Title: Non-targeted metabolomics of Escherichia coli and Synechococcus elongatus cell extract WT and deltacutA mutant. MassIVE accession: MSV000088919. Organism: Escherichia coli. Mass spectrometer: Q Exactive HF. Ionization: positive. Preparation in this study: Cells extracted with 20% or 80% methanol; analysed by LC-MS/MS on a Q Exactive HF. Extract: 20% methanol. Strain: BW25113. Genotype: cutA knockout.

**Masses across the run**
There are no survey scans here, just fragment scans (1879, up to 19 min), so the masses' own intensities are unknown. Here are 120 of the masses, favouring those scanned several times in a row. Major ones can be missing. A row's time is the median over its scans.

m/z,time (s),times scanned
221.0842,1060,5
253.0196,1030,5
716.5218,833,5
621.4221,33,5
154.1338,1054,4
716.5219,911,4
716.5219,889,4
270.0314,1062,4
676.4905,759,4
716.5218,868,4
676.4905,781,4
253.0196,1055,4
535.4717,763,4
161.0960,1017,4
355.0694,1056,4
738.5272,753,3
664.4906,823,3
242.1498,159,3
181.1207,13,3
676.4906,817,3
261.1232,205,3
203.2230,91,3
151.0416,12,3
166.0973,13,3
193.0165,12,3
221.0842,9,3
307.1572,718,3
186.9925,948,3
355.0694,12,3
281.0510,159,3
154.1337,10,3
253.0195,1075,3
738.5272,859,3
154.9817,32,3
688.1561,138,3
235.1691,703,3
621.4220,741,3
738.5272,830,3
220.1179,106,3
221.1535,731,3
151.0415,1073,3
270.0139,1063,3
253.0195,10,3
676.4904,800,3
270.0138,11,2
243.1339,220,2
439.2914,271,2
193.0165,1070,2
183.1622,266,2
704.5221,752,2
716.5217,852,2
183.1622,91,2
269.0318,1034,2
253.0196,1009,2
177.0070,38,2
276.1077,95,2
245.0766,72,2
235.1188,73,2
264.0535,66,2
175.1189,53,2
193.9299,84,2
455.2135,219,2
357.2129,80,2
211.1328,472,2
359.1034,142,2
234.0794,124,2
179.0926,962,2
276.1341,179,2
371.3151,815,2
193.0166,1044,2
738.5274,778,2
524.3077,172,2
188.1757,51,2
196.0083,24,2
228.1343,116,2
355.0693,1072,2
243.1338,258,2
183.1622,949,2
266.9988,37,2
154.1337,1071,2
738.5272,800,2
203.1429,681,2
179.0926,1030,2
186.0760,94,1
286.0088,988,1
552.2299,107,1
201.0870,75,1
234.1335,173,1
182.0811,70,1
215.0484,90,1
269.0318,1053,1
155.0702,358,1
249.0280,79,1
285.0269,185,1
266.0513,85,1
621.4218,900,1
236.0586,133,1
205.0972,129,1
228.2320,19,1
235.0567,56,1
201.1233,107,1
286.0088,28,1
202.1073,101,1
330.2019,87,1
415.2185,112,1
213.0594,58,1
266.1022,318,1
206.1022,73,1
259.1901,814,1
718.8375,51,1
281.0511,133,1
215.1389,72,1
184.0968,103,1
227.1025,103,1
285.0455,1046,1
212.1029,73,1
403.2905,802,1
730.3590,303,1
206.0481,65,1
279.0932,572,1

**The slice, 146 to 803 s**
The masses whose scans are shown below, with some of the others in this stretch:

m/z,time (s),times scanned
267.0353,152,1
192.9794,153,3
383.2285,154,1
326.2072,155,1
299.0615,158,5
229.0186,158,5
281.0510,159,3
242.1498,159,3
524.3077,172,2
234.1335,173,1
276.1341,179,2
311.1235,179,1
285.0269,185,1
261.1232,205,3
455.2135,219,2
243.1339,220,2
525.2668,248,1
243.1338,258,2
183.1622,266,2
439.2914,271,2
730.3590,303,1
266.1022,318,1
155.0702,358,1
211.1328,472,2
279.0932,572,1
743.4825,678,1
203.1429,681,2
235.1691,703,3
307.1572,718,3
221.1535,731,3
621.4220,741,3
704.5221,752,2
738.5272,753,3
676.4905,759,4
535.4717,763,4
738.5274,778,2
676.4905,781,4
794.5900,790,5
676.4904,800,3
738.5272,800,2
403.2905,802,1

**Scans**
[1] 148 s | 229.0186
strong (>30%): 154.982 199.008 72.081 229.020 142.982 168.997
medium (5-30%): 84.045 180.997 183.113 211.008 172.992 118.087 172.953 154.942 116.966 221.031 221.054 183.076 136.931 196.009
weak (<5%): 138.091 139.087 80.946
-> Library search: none. Formula: undetermined. Neutral losses: H2O to 211.008, CH2O to 199.008, C2H4O2 to 168.997.

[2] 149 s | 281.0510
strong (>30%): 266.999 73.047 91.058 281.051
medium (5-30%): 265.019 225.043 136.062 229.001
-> Reads as siloxane background ion.

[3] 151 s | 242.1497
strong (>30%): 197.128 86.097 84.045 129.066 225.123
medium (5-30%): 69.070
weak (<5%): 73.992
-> Tentatively CC(C)CC1NC(=O)C(CCC(N)=O)NC1=O or a related isomer (C11H19N3O3, [M+H]+).
Annotated peaks: 225.123: C11H17N2O3+ loss of NH3 | 197.128: C10H17N2O2+ loss of CH3NO | 129.066: C5H9N2O2+ loss of C6H11NO | 86.097: C5H12N+ loss of C6H8N2O3 | 84.045: C4H6NO+ loss of C7H14N2O2 | 69.070: C5H9+ loss of C6H11N3O3

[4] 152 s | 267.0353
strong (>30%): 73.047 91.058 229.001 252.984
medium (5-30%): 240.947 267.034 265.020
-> Reads as metal adduct ion. A better scan would help confirm this.

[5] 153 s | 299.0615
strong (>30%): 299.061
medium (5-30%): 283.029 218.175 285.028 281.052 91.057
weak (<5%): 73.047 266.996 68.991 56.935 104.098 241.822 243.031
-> Reads as metal adduct ion.

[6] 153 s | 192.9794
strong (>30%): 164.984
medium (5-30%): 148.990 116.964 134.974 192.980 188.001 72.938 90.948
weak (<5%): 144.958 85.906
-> Reads as inorganic or metal-containing ion.

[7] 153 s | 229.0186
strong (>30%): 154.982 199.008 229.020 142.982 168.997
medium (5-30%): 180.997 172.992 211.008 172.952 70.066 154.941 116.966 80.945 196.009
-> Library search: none. Formula: undetermined. Neutral losses: H2O to 211.008, CH2O to 199.008, C2H4O2 to 168.997.

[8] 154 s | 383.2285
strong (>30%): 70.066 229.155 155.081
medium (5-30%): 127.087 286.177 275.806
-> Ion C18H31N4O5+, likely [M+H]+ of C18H30N4O5; structure open.
Chance of each structure for C18H30N4O5 [M+H]+: 0.10 CC(C)CC(NC(=O)C1CCCN1C(=O)C1CCCN1C(=O)CN)C(=O)O (in silico) | 0.06 CCC(C)C(NC(=O)C1CCCN1C(=O)C1CCCN1C(=O)CN)C(=O)O (in silico) | 0.84 something else
Annotated peaks: 286.177: C13H24N3O4+ loss of C5H7NO | 229.155: C11H21N2O3+ loss of C7H10N2O2 | 155.081: C7H11N2O2+ | 127.087: C6H11N2O+ | 70.066: C4H8N+

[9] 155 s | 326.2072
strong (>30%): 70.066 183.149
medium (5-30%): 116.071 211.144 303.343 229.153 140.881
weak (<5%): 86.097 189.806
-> Ion C16H28N3O4+, likely [M+H]+ of C16H27N3O4; structure open.
Chance of each structure for C16H27N3O4 [M+H]+: 0.15 Pro-Ile-Pro, CCC(C)C(NC(=O)C1CCCN1)C(=O)N1CCCC1C(=O)O | 0.08 Ile-Pro-Pro, CCC(C)C(N)C(=O)N1CCCC1C(=O)N1CCCC1C(=O)O | 0.07 Pro-Leu-Pro, CC(C)CC(NC(=O)C1CCCN1)C(=O)N1CCCC1C(=O)O | 0.70 something else
Annotated peaks: 211.144: C11H19N2O2+ loss of C5H9NO2 | 183.149: C10H19N2O+ loss of C6H9NO3 | 116.071: C5H10NO2+ | 86.097: C5H12N+ | 70.066: C4H8N+

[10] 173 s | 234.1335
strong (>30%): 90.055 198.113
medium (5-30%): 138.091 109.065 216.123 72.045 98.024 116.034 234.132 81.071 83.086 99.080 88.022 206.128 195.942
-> Ion C10H20NO5+, likely [M+H]+ of C10H19NO5; structure open.
Chance of each structure for C10H19NO5 [M+H]+: 0.20 CC(O)C(C)(C)C(O)C(=O)NCCC(=O)O | 0.10 CCC(C)(CO)C(O)C(=O)NCCC(=O)O (in silico) | 0.03 CC(C)(CCO)C(O)C(=O)NCCC(=O)O | 0.67 something else
Annotated peaks: 234.132: C10H20NO5+ (precursor) | 216.123: C10H18NO4+ loss of H2O | 198.113: C10H16NO3+ loss of 2 H2O | 138.091: C8H12NO+ | 116.034: C4H6NO3+ loss of C6H14O2 | 109.065: C7H9O+ | 99.080: C6H11O+ loss of C4H9NO4 | 98.024: C4H4NO2+ | 90.055: C3H8NO2+ loss of C7H12O3 | 83.086: C6H11+ loss of C4H9NO5 | 81.071: C6H9+ loss of C4H11NO5 | 72.045: C3H6NO+ loss of C7H14O4

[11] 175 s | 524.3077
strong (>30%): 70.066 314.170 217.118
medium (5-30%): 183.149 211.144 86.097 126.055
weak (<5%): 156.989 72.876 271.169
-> Ion C25H42N5O7+, likely [M+H]+ of C25H41N5O7; structure open.
Chance of each structure for C25H41N5O7 [M+H]+: 0.13 CCC(C)C(NC(=O)C1CCCN1)C(=O)N1CCCC1C(=O)N1CCCC1C(=O)NC(C(=O)O)C(C)O (in silico) | 0.87 something else
Annotated peaks: 271.169: C18H23O2+ | 217.118: C9H17N2O4+ | 211.144: C11H19N2O2+ | 183.149: C10H19N2O+ | 126.055: C6H8NO2+ | 86.097: C5H12N+ | 70.066: C4H8N+

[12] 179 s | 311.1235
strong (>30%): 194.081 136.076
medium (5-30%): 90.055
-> Ion C14H19N2O6+, likely [M+H]+ of C14H18N2O6; structure open.
Annotated peaks: 194.081: C10H12NO3+ loss of C4H7NO3 | 136.076: C8H10NO+ loss of C6H9NO5 | 90.055: C3H8NO2+

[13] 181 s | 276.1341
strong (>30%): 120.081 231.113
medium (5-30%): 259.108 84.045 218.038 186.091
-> Ion formula C14H18N3O3+; adduct and structure open. Class: Carboxylic acids and derivatives.
Annotated peaks: 259.108: C14H15N2O3+ loss of NH3 | 231.113: C13H15N2O2+ loss of CH3NO | 186.091: C12H12NO+ loss of C2H6N2O2 | 120.081: C8H10N+ loss of C6H8N2O3 | 84.045: C4H6NO+ loss of C10H12N2O2

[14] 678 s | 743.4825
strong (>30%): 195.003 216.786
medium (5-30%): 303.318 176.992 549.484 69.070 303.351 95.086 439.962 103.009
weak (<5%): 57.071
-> Best ion formula, uncertain: C38H73NaO10P+.
Annotated peaks: 195.003: C3H9NaO6P+ | 176.992: C3H7NaO5P+ | 95.086: C7H11+ | 69.070: C5H9+ | 57.071: C4H9+

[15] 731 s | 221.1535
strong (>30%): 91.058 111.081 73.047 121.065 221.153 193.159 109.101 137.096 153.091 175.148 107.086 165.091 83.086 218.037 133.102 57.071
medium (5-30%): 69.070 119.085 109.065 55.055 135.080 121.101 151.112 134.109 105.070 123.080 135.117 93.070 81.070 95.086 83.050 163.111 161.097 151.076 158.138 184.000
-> Ion formula C14H21O2+; adduct and structure open.
Annotated peaks: 221.153: C14H21O2+ (precursor) | 193.159: C13H21O+ loss of CO | 175.148: C13H19+ loss of CH2O2 | 165.091: C10H13O2+ loss of C4H8 | 161.097: C11H13O+ loss of C3H8O | 153.091: C9H13O2+ loss of C5H8 | 151.112: C10H15O+ loss of C4H6O | 151.076: C9H11O2+ loss of C5H10 | 137.096: C9H13O+ loss of C5H8O | 135.117: C10H15+ loss of C4H6O2 | 135.080: C9H11O+ loss of C5H10O | 134.109: C10H14+• | 133.102: C10H13+ loss of C4H8O2 | 123.080: C8H11O+ loss of C6H10O | 121.101: C9H13+ loss of C5H8O2 | 121.065: C8H9O+ loss of C6H12O | 119.085: C9H11+ loss of C5H10O2 | 111.081: C7H11O+ loss of C7H10O | 109.101: C8H13+ loss of C6H8O2 | 109.065: C7H9O+ loss of C7H12O | 107.086: C8H11+ loss of C6H10O2 | 105.070: C8H9+ loss of C6H12O2 | 95.086: C7H11+ loss of C7H10O2 | 93.070: C7H9+ loss of C7H12O2 | 83.086: C6H11+ loss of C8H10O2 | 83.050: C5H7O+ loss of C9H14O | 81.070: C6H9+ loss of C8H12O2 | 69.070: C5H9+ loss of C9H12O2 | 57.071: C4H9+ loss of C10H12O2 | 55.055: C4H7+ loss of C10H14O2

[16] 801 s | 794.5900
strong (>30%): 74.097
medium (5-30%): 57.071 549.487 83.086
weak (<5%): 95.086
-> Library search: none. Formula: undetermined. By mass alone: 83.086 C6H11+, 74.097 C4H12N+.

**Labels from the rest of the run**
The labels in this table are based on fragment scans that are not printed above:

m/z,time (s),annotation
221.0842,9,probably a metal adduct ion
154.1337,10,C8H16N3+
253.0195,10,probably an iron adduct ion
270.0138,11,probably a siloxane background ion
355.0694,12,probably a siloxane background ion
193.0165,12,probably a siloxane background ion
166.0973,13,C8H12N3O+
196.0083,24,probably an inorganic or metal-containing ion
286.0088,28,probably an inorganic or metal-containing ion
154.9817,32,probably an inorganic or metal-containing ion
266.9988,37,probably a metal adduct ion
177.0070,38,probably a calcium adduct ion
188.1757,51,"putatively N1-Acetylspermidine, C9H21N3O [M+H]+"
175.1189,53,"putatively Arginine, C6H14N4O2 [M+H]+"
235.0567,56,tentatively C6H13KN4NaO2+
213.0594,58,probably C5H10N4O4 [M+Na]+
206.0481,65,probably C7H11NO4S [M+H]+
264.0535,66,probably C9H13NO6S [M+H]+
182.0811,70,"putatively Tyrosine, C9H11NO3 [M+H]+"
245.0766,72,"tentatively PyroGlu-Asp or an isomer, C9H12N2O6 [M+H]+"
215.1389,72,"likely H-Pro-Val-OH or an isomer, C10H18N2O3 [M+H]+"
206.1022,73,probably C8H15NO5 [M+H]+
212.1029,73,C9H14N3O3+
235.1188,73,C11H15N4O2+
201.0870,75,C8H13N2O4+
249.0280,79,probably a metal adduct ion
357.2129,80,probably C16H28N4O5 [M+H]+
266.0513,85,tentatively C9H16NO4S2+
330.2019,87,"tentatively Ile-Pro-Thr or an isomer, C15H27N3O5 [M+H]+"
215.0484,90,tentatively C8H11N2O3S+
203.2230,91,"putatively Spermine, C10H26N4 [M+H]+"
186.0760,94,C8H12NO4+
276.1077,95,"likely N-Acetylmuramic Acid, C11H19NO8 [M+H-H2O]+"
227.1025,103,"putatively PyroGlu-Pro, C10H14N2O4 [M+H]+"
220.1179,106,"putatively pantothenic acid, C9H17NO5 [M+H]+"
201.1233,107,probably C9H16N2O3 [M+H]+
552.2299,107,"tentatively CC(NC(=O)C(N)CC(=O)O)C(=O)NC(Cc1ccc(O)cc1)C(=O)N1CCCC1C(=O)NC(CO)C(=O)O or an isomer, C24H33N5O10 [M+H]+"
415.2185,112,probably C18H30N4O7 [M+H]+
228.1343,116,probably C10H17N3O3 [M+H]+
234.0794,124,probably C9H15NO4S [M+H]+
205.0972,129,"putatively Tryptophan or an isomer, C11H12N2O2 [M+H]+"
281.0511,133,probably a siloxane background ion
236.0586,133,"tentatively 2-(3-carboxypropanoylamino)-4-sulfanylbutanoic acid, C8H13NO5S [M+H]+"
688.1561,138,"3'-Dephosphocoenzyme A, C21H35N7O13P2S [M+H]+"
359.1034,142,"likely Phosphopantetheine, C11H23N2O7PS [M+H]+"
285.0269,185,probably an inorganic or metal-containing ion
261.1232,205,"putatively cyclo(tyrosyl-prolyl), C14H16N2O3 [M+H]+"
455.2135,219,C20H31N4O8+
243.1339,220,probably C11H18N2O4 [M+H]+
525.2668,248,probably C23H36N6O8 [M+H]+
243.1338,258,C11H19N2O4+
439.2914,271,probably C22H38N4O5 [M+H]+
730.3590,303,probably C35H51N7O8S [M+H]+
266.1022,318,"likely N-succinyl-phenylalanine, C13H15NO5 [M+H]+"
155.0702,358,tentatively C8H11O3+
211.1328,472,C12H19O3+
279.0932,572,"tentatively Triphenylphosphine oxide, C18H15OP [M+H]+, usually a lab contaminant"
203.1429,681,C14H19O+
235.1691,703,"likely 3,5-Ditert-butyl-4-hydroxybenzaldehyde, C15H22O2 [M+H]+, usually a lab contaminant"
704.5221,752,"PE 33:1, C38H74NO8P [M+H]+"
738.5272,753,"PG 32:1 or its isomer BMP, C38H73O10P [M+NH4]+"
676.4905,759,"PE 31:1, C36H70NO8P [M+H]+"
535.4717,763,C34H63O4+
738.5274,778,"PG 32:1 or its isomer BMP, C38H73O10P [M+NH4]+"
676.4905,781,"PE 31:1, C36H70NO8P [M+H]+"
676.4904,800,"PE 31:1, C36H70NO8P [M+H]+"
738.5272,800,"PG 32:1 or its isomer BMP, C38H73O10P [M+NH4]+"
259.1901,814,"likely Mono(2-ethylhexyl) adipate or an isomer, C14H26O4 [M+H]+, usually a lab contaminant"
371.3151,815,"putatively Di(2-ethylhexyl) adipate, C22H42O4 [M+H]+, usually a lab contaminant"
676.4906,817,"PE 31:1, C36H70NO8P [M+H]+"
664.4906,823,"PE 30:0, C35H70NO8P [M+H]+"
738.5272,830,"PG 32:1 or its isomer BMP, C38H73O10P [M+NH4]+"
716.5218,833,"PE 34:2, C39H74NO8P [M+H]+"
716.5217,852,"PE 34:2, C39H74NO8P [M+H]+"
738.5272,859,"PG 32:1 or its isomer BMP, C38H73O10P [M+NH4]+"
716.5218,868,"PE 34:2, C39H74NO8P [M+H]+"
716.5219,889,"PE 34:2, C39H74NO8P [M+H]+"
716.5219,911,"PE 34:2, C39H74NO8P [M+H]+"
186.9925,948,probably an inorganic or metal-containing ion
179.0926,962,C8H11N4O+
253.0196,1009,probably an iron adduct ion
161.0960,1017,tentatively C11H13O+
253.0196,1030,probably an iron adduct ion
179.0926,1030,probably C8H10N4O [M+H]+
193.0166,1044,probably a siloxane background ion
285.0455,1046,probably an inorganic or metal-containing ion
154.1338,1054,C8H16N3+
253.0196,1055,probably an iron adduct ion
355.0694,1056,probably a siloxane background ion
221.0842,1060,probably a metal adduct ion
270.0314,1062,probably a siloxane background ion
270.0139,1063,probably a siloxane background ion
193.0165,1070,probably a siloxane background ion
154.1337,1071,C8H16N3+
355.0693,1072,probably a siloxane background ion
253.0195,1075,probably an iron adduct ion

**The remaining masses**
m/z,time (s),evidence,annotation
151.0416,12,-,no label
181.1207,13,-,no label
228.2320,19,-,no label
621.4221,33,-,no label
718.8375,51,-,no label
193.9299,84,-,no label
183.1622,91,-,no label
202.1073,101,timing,probably [M+H-H2O]+ of the molecule that gives 220.1179 (putatively pantothenic acid)
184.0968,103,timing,probably [M+H-2H2O]+ of the molecule that gives 220.1179 (putatively pantothenic acid)
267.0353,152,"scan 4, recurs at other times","probably a metal adduct ion (perhaps background, or a peak's tail)"
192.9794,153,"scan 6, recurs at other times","probably an inorganic or metal-containing ion (perhaps background, or a peak's tail)"
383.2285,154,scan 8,probably C18H30N4O5 [M+H]+
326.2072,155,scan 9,probably C16H27N3O4 [M+H]+
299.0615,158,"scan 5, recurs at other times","probably a metal adduct ion (perhaps background, or a peak's tail)"
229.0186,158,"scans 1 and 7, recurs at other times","no label (perhaps background, or a peak's tail)"
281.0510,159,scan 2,probably a siloxane background ion
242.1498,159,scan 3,"tentatively CC(C)CC1NC(=O)C(CCC(N)=O)NC1=O or an isomer, C11H19N3O3 [M+H]+"
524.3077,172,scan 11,probably C25H41N5O7 [M+H]+
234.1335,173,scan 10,probably C10H19NO5 [M+H]+
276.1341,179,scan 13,C14H18N3O3+
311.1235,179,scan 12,probably C14H18N2O6 [M+H]+
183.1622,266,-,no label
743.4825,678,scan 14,tentatively C38H73NaO10P+
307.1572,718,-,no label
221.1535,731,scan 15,C14H21O2+
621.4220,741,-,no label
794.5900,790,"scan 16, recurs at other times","no label (perhaps background, or a peak's tail)"
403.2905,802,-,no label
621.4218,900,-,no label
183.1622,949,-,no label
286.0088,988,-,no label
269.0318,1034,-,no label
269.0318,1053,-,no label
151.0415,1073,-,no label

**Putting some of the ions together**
- At 106 s, 3 masses probably come from one molecule, putatively pantothenic acid (C9H17NO5): 220.1179 [M+H]+, 202.1073 [M+H-H2O]+ and 184.0968 [M+H-2H2O]+.